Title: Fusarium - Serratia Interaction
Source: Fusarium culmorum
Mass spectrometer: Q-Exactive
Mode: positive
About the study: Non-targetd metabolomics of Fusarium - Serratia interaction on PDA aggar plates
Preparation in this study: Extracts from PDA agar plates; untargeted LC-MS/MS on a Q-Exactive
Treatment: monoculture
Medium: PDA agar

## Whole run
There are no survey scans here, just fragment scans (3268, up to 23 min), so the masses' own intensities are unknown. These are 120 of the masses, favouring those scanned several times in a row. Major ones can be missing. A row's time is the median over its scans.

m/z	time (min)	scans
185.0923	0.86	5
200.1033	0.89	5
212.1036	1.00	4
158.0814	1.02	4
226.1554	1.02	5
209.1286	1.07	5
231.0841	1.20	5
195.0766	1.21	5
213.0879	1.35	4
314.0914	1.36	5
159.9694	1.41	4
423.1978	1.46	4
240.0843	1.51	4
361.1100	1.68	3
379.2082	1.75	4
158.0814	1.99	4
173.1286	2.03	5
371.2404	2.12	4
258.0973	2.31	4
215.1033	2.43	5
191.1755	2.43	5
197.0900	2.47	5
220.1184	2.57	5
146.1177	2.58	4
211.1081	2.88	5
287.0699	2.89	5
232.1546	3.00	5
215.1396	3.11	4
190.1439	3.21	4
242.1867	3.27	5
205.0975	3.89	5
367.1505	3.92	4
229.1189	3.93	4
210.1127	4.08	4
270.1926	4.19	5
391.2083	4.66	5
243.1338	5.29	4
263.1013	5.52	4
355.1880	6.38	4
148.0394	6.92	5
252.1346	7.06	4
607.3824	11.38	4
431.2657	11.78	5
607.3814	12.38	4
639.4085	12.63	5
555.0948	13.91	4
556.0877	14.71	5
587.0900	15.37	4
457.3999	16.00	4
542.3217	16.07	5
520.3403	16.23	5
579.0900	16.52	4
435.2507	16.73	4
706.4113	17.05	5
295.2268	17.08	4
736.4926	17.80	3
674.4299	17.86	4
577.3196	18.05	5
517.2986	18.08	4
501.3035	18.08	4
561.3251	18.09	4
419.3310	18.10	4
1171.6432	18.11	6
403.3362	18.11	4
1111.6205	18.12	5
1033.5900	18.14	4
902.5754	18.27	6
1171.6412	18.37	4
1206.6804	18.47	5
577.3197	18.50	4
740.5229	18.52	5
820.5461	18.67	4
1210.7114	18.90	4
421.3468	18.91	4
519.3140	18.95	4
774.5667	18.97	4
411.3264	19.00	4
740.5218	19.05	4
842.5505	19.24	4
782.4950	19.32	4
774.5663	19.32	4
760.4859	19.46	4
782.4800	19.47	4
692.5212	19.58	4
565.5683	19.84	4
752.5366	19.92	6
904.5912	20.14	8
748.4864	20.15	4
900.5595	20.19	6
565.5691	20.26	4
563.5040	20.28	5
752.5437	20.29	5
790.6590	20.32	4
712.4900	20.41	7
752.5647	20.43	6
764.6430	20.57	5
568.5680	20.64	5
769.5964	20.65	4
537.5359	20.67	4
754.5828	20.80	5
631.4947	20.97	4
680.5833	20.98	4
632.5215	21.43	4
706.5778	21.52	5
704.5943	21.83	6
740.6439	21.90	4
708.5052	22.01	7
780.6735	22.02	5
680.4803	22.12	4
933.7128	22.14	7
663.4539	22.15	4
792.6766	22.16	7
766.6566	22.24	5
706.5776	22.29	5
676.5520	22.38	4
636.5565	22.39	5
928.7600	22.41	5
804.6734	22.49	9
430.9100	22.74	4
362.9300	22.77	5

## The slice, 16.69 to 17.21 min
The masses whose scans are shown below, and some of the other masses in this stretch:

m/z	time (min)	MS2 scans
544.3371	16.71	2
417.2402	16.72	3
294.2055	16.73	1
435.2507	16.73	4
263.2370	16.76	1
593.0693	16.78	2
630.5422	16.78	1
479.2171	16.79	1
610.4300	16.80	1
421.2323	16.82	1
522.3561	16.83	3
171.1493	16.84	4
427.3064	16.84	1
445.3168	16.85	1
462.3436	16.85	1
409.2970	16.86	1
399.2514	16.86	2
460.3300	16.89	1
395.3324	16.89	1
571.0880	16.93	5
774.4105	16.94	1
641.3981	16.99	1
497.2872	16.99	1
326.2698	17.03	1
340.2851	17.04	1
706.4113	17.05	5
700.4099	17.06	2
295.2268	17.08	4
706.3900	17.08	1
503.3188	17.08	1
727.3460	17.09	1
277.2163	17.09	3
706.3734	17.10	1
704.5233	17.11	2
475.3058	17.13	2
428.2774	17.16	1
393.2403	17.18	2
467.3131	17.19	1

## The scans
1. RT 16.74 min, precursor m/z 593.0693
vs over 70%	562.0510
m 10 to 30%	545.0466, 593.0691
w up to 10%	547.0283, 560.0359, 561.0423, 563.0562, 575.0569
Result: Tentative composition C30H18NaO12+. (p = 0.51).
Assigned peaks:
  562.0510 C29H15NaO11+•
  575.0569 C30H16NaO11+ (H2O lost)
  593.0691 C30H18NaO12+ (precursor)

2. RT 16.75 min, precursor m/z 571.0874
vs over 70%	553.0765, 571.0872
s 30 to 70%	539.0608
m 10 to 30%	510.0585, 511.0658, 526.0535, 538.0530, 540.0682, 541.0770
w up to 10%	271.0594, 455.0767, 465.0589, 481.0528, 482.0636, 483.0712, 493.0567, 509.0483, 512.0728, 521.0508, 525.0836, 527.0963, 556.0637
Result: Likely formula C30H18O12 ([M+H]+, ion C30H19O12+). (p = 0.85).
Assigned peaks:
  455.0767 C26H15O8+
  482.0636 C27H14O9+•
  483.0712 C27H15O9+ (C3H4O3 lost)
  511.0658 C28H15O10+ (C2H4O2 lost)
  512.0728 C28H16O10+•
  525.0836 C29H17O10+ (CH2O2 lost)
  527.0963 C29H19O10+ (CO2 lost)
  539.0608 C29H15O11+ (CH4O lost)
  540.0682 C29H16O11+•
  541.0770 C29H17O11+ (CH2O lost)
  553.0765 C30H17O11+ (H2O lost)
  571.0872 C30H19O12+ (precursor)
Structure candidates for C30H18O12 [M+H]+, most likely first:
  3,4,3',4'-Bisdehydroxanthomegnin, COC1=C(C2=C(OC)C(=O)c3cc4cc(C)oc(=O)c4c(O)c3C2=O)C(=O)c2c(cc3cc(C)oc(=O)c3c2O)C1=O (0.08)
  1,1'-bislunatin, COc1cc(O)c2c(c1)C(=O)c1c(c(O)cc(O)c1-c1c(O)cc(O)c3c1C(=O)c1cc(OC)cc(O)c1C3=O)C2=O (0.07)
  something else (0.85)

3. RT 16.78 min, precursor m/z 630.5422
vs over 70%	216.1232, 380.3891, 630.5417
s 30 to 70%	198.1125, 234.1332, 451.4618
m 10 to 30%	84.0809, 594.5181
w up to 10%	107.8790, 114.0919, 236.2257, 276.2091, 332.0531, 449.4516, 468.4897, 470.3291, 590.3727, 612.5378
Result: Fragments with one fitting formula: 84.0809 C5H10N+. Ranked ion formulas (unconfirmed): C35H72N3O6+, score 0.14.

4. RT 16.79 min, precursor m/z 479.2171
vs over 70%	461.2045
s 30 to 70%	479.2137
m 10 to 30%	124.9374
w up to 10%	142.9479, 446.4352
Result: Ranked ion formulas (unconfirmed): C19H35N4O8S+, score 0.11.

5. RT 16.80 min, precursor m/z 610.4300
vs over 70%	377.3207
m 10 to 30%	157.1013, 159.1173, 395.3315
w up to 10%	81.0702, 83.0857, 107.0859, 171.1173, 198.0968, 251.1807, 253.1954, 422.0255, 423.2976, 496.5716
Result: Likely formula C34H56O8 ([M+NH4]+, ion C34H60NO8+). Some main peaks are unassigned, so the spectrum may be mixed.

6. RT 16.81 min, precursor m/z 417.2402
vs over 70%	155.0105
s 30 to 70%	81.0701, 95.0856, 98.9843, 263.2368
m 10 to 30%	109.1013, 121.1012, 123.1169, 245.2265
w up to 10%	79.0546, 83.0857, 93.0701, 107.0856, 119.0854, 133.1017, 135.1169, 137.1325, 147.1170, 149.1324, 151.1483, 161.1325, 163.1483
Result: Tentative composition C21H38O6P+. (p = 0.64).
Assigned peaks:
  79.0546 C6H7+
  81.0701 C6H9+
  83.0857 C6H11+
  93.0701 C7H9+
  95.0856 C7H11+
  98.9843 H4O4P+
  107.0856 C8H11+
  109.1013 C8H13+
  119.0854 C9H11+
  121.1012 C9H13+
  123.1169 C9H15+
  133.1017 C10H13+
  135.1169 C10H15+
  137.1325 C10H17+
  147.1170 C11H15+
  149.1324 C11H17+
  151.1483 C11H19+
  155.0105 C3H8O5P+
  161.1325 C12H17+
  163.1483 C12H19+
  245.2265 C18H29+
  263.2368 C18H31O+
Structure candidates for C21H37O6P [M+H]+, most likely first:
  CPA(18:2(9Z,12Z)/0:0), CCCCCC=CCC=CCCCCCCCC(=O)OCC1COP(=O)(O)O1 (0.43)
  something else (0.57)

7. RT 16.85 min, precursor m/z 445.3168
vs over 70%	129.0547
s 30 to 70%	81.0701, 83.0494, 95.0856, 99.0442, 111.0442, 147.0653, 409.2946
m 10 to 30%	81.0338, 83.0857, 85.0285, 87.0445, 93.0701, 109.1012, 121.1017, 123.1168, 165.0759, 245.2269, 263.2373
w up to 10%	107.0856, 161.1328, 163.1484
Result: Tentatively the lipid FA 18:2 ester of mannitol (C24H44O7, [M+H]+). (p = 0.50).
Assigned peaks:
  81.0338 C5H5O+
  81.0701 C6H9+
  83.0494 C5H7O+
  83.0857 C6H11+
  85.0285 C4H5O2+
  87.0445 C4H7O2+
  93.0701 C7H9+
  95.0856 C7H11+
  99.0442 C5H7O2+
  107.0856 C8H11+
  109.1012 C8H13+
  111.0442 C6H7O2+
  121.1017 C9H13+
  123.1168 C9H15+
  129.0547 C6H9O3+
  147.0653 C6H11O4+
  161.1328 C12H17+
  163.1484 C12H19+
  165.0759 C6H13O5+
  263.2373 C18H31O+
  409.2946 C24H41O5+ (2 H2O lost)

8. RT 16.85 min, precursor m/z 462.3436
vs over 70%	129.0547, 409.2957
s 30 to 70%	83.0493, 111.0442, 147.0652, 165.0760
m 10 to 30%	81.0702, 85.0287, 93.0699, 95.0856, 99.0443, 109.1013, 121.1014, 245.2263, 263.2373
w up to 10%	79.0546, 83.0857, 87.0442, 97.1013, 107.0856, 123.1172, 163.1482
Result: Appears at about the same time as scan 7, and the two masses fit one molecule, C24H44O7, as [M+H]+ there and [M+NH4]+ here. That would make the ion C24H48NO7+.
Assigned peaks:
  79.0546 C6H7+
  81.0702 C6H9+
  83.0493 C5H7O+
  83.0857 C6H11+
  85.0287 C4H5O2+
  87.0442 C4H7O2+
  93.0699 C7H9+
  95.0856 C7H11+
  97.1013 C7H13+
  99.0443 C5H7O2+
  107.0856 C8H11+
  109.1013 C8H13+
  111.0442 C6H7O2+
  121.1014 C9H13+
  123.1172 C9H15+
  129.0547 C6H9O3+
  147.0652 C6H11O4+
  163.1482 C12H19+
  165.0760 C6H13O5+
  245.2263 C18H29+
  409.2957 C24H41O5+ (2 H2O + NH3 lost)

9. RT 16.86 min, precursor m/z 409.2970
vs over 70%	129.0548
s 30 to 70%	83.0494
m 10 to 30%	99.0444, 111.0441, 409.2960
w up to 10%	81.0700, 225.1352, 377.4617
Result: Comes out with scan 7, and together they fit one molecule, C24H44O7, as [M+H]+ there and [M+H-2H2O]+ here. That would make the ion C24H41O5+.
Assigned peaks:
  81.0700 C6H9+
  83.0494 C5H7O+
  99.0444 C5H7O2+
  111.0441 C6H7O2+
  129.0548 C6H9O3+
  409.2960 C24H41O5+ (precursor)

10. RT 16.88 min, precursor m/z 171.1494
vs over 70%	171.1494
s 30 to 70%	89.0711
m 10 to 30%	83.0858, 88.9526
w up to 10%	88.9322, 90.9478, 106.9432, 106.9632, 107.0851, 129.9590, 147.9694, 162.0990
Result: Likely formula C9H18N2O ([M+H]+, ion C9H19N2O+). (p = 0.80).
Assigned peaks:
  83.0858 C6H11+ (C3H8N2O lost)
  89.0711 C3H9N2O+ (C6H10 lost)
  171.1494 C9H19N2O+ (precursor)

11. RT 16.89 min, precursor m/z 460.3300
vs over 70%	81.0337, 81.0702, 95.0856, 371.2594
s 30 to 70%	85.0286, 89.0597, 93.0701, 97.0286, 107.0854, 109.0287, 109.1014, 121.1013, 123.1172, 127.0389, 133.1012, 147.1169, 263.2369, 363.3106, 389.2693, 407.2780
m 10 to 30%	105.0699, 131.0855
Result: Tentatively the lipid FA 18:2 ester of glucose (C24H42O7, [M+NH4]+). (p = 0.51).
Assigned peaks:
  81.0337 C5H5O+
  81.0702 C6H9+
  85.0286 C4H5O2+
  93.0701 C7H9+
  95.0856 C7H11+
  97.0286 C5H5O2+
  105.0699 C8H9+
  107.0854 C8H11+
  109.0287 C6H5O2+
  109.1014 C8H13+
  121.1013 C9H13+
  123.1172 C9H15+
  127.0389 C6H7O3+
  131.0855 C10H11+
  133.1012 C10H13+
  147.1169 C11H15+
  263.2369 C18H31O+
  363.3106 C20H43O5+ (C4H3NO2 lost)
  371.2594 C24H35O3+
  389.2693 C24H37O4+
  407.2780 C24H39O5+ (2 H2O + NH3 lost)

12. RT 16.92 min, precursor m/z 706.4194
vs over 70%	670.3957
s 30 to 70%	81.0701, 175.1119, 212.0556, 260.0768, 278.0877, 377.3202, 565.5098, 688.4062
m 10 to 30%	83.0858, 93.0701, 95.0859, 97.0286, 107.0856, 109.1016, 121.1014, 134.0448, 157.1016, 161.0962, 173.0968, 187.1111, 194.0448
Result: Tentative composition C38H60NO11+. (p = 0.68).
Assigned peaks:
  81.0701 C6H9+
  83.0858 C6H11+
  93.0701 C7H9+
  95.0859 C7H11+
  97.0286 C5H5O2+
  107.0856 C8H11+
  109.1016 C8H13+
  121.1014 C9H13+
  134.0448 C4H8NO4+
  157.1016 C12H13+
  161.0962 C11H13O+
  173.0968 C12H13O+
  175.1119 C12H15O+
  187.1111 C13H15O+
  194.0448 C9H8NO4+
  212.0556 C9H10NO5+
  260.0768 C10H14NO7+
  278.0877 C10H16NO8+
  377.3202 C28H41+
  670.3957 C38H56NO9+ (2 H2O lost)
  688.4062 C38H58NO10+ (H2O lost)

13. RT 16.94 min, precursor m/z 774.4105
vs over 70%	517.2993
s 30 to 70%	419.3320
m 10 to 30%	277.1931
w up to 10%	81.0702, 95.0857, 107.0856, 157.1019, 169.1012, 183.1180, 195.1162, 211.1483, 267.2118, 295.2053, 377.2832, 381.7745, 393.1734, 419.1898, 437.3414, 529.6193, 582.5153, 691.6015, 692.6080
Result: Fragments with one fitting formula: 169.1012 C13H13+, 107.0856 C8H11+, 95.0857 C7H11+, 81.0702 C6H9+.

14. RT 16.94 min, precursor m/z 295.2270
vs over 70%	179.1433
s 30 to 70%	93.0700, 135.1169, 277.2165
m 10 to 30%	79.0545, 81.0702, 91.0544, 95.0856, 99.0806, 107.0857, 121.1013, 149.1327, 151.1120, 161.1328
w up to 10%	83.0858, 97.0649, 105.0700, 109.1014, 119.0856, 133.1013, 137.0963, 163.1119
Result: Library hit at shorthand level: FA 18:3;O | C18H30O3 | [M+H]+.
Assigned peaks:
  79.0545 C6H7+
  81.0702 C6H9+
  83.0858 C6H11+
  91.0544 C7H7+
  93.0700 C7H9+
  95.0856 C7H11+
  97.0649 C6H9O+
  99.0806 C6H11O+
  105.0700 C8H9+
  107.0857 C8H11+
  109.1014 C8H13+
  119.0856 C9H11+
  121.1013 C9H13+
  133.1013 C10H13+
  135.1169 C10H15+
  137.0963 C9H13O+
  149.1327 C11H17+
  151.1120 C10H15O+
  161.1328 C12H17+
  163.1119 C11H15O+
  179.1433 C12H19O+
  277.2165 C18H29O2+ (H2O lost)

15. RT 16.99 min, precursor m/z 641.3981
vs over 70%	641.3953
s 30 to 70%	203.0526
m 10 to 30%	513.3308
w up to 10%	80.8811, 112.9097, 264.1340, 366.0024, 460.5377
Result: Ranked ion formulas (unconfirmed): C31H58N2NaO10+, score 0.15.

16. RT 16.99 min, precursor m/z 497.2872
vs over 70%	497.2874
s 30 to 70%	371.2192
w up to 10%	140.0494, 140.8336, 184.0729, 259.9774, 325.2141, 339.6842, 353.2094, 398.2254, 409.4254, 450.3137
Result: Likely formula C28H42O6 ([M+Na]+, ion C28H42NaO6+). (p = 0.82). Likely class: Prenol lipids.
Assigned peaks:
  325.2141 C20H30NaO2+
  353.2094 C21H30NaO3+
  371.2192 C21H32NaO4+
  497.2874 C28H42NaO6+ (precursor)

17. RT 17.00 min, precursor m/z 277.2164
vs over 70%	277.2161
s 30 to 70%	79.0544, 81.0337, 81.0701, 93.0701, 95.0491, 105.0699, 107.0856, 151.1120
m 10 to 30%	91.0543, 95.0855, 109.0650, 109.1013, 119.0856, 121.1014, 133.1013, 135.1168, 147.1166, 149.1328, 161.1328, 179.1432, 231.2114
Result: Elutes with scan 14, and the two masses fit one molecule, C18H30O3, as [M+H]+ there and [M+H-H2O]+ here. So this ion is probably C18H29O2+.
Assigned peaks:
  79.0544 C6H7+
  81.0337 C5H5O+
  81.0701 C6H9+
  91.0543 C7H7+
  93.0701 C7H9+
  95.0491 C6H7O+
  95.0855 C7H11+
  105.0699 C8H9+
  107.0856 C8H11+
  109.0650 C7H9O+
  109.1013 C8H13+
  119.0856 C9H11+
  121.1014 C9H13+
  133.1013 C10H13+
  135.1168 C10H15+
  147.1166 C11H15+
  149.1328 C11H17+
  151.1120 C10H15O+
  161.1328 C12H17+
  179.1432 C12H19O+ (C6H10O lost)
  231.2114 C17H27+ (CH2O2 lost)
  277.2161 C18H29O2+ (precursor)

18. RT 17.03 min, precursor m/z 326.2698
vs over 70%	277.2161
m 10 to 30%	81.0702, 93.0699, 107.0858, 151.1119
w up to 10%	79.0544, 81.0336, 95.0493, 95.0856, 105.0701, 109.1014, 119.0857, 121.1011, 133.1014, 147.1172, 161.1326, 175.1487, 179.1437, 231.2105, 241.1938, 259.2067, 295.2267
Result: Tentatively the lipid FA 18:3;O methyl ester (C19H32O3, [M+NH4]+). (p = 0.58).
Assigned peaks:
  79.0544 C6H7+
  81.0702 C6H9+
  93.0699 C7H9+
  95.0493 C6H7O+
  105.0701 C8H9+
  107.0858 C8H11+
  109.1014 C8H13+
  119.0857 C9H11+
  133.1014 C10H13+
  147.1172 C11H15+
  151.1119 C10H15O+
  231.2105 C17H27+
  259.2067 C18H27O+
  277.2161 C18H29O2+
  295.2267 C18H31O3+ (CH5N lost)

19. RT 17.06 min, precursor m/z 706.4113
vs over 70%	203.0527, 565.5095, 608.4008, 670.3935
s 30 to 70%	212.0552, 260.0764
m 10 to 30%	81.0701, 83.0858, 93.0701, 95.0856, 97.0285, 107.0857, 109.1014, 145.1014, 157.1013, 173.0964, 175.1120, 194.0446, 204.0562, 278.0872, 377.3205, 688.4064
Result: Fragments with one fitting formula: 157.1013 C12H13+, 145.1014 C11H13+, 109.1014 C8H13+, 107.0857 C8H11+, 97.0285 C5H5O2+, 95.0856 C7H11+, 93.0701 C7H9+, 83.0858 C6H11+, 81.0701 C6H9+.

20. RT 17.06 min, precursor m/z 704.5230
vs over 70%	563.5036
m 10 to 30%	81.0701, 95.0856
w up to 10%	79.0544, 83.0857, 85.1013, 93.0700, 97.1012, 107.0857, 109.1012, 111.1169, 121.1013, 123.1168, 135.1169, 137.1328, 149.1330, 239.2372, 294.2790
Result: phosphatidylethanolamine; PE 33:1; C38H74NO8P; [M+H]+.
Assigned peaks:
  81.0701 C6H9+
  83.0857 C6H11+
  85.1013 C6H13+
  95.0856 C7H11+
  97.1012 C7H13+
  109.1012 C8H13+
  121.1013 C9H13+
  135.1169 C10H15+
  563.5036 C36H67O4+

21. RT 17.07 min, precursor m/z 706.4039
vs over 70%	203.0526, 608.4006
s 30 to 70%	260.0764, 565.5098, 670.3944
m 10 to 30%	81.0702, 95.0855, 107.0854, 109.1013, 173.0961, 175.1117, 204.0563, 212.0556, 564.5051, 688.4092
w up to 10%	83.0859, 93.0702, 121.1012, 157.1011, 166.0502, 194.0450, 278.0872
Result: Fragments with one fitting formula: 157.1011 C12H13+, 121.1012 C9H13+, 109.1013 C8H13+, 107.0854 C8H11+, 95.0855 C7H11+, 93.0702 C7H9+, 83.0859 C6H11+, 81.0702 C6H9+.

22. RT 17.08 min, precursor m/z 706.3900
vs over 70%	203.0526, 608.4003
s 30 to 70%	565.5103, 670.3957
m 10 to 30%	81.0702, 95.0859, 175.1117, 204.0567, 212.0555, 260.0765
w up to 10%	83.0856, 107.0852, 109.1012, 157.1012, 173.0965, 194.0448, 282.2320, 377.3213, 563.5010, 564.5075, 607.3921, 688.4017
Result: Fragments with one fitting formula: 157.1012 C12H13+, 95.0859 C7H11+, 83.0856 C6H11+, 81.0702 C6H9+.

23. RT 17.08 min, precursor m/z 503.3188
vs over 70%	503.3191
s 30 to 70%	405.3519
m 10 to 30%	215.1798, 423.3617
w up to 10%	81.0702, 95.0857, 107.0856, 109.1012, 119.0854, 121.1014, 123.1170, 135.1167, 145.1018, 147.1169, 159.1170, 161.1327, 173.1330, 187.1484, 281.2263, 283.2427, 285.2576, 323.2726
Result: Losses from the precursor: SO3 to 423.3617. Fragments with one fitting formula: 173.1330 C13H17+, 161.1327 C12H17+, 159.1170 C12H15+, 147.1169 C11H15+, 145.1018 C11H13+, 135.1167 C10H15+, 123.1170 C9H15+, 121.1014 C9H13+, 119.0854 C9H11+, 109.1012 C8H13+, 107.0856 C8H11+, 95.0857 C7H11+, 81.0702 C6H9+. Ranked ion formulas (unconfirmed): C30H47O4S+, score 0.37.

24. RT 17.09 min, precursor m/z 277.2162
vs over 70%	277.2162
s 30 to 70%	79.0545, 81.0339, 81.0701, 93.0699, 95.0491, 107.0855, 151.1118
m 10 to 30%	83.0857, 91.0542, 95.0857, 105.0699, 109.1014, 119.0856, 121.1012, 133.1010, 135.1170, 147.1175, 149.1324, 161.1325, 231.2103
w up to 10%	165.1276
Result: Elutes with scan 14, and together they fit one molecule, C18H30O3, as [M+H]+ there and [M+H-H2O]+ here. So this ion is probably C18H29O2+.
Assigned peaks:
  79.0545 C6H7+
  81.0339 C5H5O+
  81.0701 C6H9+
  83.0857 C6H11+
  91.0542 C7H7+
  93.0699 C7H9+
  95.0491 C6H7O+
  95.0857 C7H11+
  105.0699 C8H9+
  107.0855 C8H11+
  109.1014 C8H13+
  119.0856 C9H11+
  121.1012 C9H13+
  133.1010 C10H13+
  135.1170 C10H15+
  147.1175 C11H15+
  149.1324 C11H17+
  151.1118 C10H15O+
  161.1325 C12H17+
  165.1276 C11H17O+
  231.2103 C17H27+ (CH2O2 lost)
  277.2162 C18H29O2+ (precursor)

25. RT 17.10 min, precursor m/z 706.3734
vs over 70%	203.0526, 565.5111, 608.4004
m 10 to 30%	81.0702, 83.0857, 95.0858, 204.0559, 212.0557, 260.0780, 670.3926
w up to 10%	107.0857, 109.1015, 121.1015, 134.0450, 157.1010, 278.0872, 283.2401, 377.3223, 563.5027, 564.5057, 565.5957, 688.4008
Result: Fragments with one fitting formula: 157.1010 C12H13+, 121.1015 C9H13+, 109.1015 C8H13+, 95.0858 C7H11+, 83.0857 C6H11+, 81.0702 C6H9+.

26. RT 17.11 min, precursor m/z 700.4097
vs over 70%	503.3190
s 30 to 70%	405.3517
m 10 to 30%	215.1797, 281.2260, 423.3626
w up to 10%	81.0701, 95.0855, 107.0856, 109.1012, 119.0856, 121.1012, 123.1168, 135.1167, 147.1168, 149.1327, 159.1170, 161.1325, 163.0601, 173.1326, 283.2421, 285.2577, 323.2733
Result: Fragments with one fitting formula: 173.1326 C13H17+, 161.1325 C12H17+, 159.1170 C12H15+, 123.1168 C9H15+, 121.1012 C9H13+, 119.0856 C9H11+, 109.1012 C8H13+, 95.0855 C7H11+.

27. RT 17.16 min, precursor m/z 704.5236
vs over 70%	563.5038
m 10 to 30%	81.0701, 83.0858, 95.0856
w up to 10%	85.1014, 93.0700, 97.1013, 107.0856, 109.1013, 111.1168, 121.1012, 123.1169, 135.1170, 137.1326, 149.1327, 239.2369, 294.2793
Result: [M+H]+ of PE 33:1, C38H74NO8P (rule-based lipid annotation). Sum composition; the individual chains are not resolved.
Assigned peaks:
  81.0701 C6H9+
  83.0858 C6H11+
  85.1014 C6H13+
  95.0856 C7H11+
  97.1013 C7H13+
  109.1013 C8H13+
  121.1012 C9H13+
  123.1169 C9H15+
  135.1170 C10H15+
  294.2793 C19H36NO+
  563.5038 C36H67O4+

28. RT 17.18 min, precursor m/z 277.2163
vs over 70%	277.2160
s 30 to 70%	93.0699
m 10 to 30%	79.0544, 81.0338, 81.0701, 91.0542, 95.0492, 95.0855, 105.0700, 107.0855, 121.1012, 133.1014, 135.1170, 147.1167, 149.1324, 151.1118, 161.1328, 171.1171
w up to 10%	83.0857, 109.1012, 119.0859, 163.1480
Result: This mass peaks at the same time as that of scan 14, and together they fit one molecule, C18H30O3, as [M+H]+ there and [M+H-H2O]+ here. The ion is then C18H29O2+.
Assigned peaks:
  79.0544 C6H7+
  81.0338 C5H5O+
  81.0701 C6H9+
  83.0857 C6H11+
  91.0542 C7H7+
  93.0699 C7H9+
  95.0492 C6H7O+
  95.0855 C7H11+
  105.0700 C8H9+
  107.0855 C8H11+
  109.1012 C8H13+
  119.0859 C9H11+
  121.1012 C9H13+
  133.1014 C10H13+
  135.1170 C10H15+
  147.1167 C11H15+
  149.1324 C11H17+
  151.1118 C10H15O+
  161.1328 C12H17+
  163.1480 C12H19+
  277.2160 C18H29O2+ (precursor)

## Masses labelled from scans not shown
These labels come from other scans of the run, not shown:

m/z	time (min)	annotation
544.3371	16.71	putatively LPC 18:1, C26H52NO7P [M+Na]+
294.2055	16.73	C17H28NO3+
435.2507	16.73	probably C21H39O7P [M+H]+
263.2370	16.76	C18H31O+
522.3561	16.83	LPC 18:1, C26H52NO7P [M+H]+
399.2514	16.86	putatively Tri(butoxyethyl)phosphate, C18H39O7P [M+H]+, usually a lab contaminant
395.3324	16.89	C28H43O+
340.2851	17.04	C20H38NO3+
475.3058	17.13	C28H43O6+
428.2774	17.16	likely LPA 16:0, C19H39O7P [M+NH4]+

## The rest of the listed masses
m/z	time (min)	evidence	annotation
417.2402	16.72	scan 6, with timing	probably [M+H-H2O]+ of the molecule that gives 435.2507 (C21H39O7P)
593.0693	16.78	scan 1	tentatively C30H18NaO12+
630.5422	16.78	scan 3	no label
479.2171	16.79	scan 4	no label
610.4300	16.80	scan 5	probably C34H56O8 [M+NH4]+ (the spectrum may be mixed)
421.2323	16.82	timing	probably [M+Na]+ of the molecule that gives 399.2514 (putatively Tri(butoxyethyl)phosphate), usually a lab contaminant
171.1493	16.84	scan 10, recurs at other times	probably C9H18N2O [M+H]+ (perhaps background, or a peak's tail)
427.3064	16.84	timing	probably [M+H-H2O]+ of the molecule that gives 445.3168 (tentatively FA 18:2 ester of mannitol)
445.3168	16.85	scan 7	tentatively FA 18:2 ester of mannitol, C24H44O7 [M+H]+
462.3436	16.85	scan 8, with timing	probably [M+NH4]+ of the molecule that gives 445.3168 (tentatively FA 18:2 ester of mannitol)
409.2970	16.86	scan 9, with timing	probably [M+H-2H2O]+ of the molecule that gives 445.3168 (tentatively FA 18:2 ester of mannitol)
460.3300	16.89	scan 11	tentatively FA 18:2 ester of glucose, C24H42O7 [M+NH4]+
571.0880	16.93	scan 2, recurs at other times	probably C30H18O12 [M+H]+ (perhaps background, or a peak's tail)
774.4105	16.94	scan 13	no label
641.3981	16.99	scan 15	no label
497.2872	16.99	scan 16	probably C28H42O6 [M+Na]+
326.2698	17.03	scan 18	tentatively FA 18:3;O methyl ester, C19H32O3 [M+NH4]+
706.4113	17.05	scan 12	tentatively C38H60NO11+
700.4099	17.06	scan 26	no label
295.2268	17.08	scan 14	putatively FA 18:3;O, C18H30O3 [M+H]+
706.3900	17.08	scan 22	no label
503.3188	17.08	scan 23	no label
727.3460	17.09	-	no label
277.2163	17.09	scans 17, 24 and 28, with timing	probably [M+H-H2O]+ of the molecule that gives 295.2268 (putatively FA 18:3;O)
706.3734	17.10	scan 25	no label
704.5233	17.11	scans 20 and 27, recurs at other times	PE 33:1, C38H74NO8P [M+H]+ (perhaps background, or a peak's tail)
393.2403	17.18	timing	probably [M+H-H2O]+ of the molecule that gives 428.2774 (likely LPA 16:0)
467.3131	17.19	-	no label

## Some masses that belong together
- At 16.73 min, 2 masses probably come from one molecule, C21H39O7P: 435.2507 [M+H]+ and 417.2402 [M+H-H2O]+.
- At 16.85 min, 4 masses probably come from one molecule, tentatively FA 18:2 ester of mannitol (C24H44O7): 445.3168 [M+H]+, 462.3436 [M+NH4]+, 427.3064 [M+H-H2O]+ and 409.2970 [M+H-2H2O]+.
- At 16.86 min, 2 masses probably come from one molecule, putatively Tri(butoxyethyl)phosphate (C18H39O7P), usually a lab contaminant: 399.2514 [M+H]+ and 421.2323 [M+Na]+.
- At 17.08 min, 2 masses probably come from one molecule, putatively FA 18:3;O (C18H30O3): 295.2268 [M+H]+ and 277.2163 [M+H-H2O]+.
- At 17.16 min, 2 masses probably come from one molecule, likely LPA 16:0 (C19H39O7P): 428.2774 [M+NH4]+ and 393.2403 [M+H-H2O]+.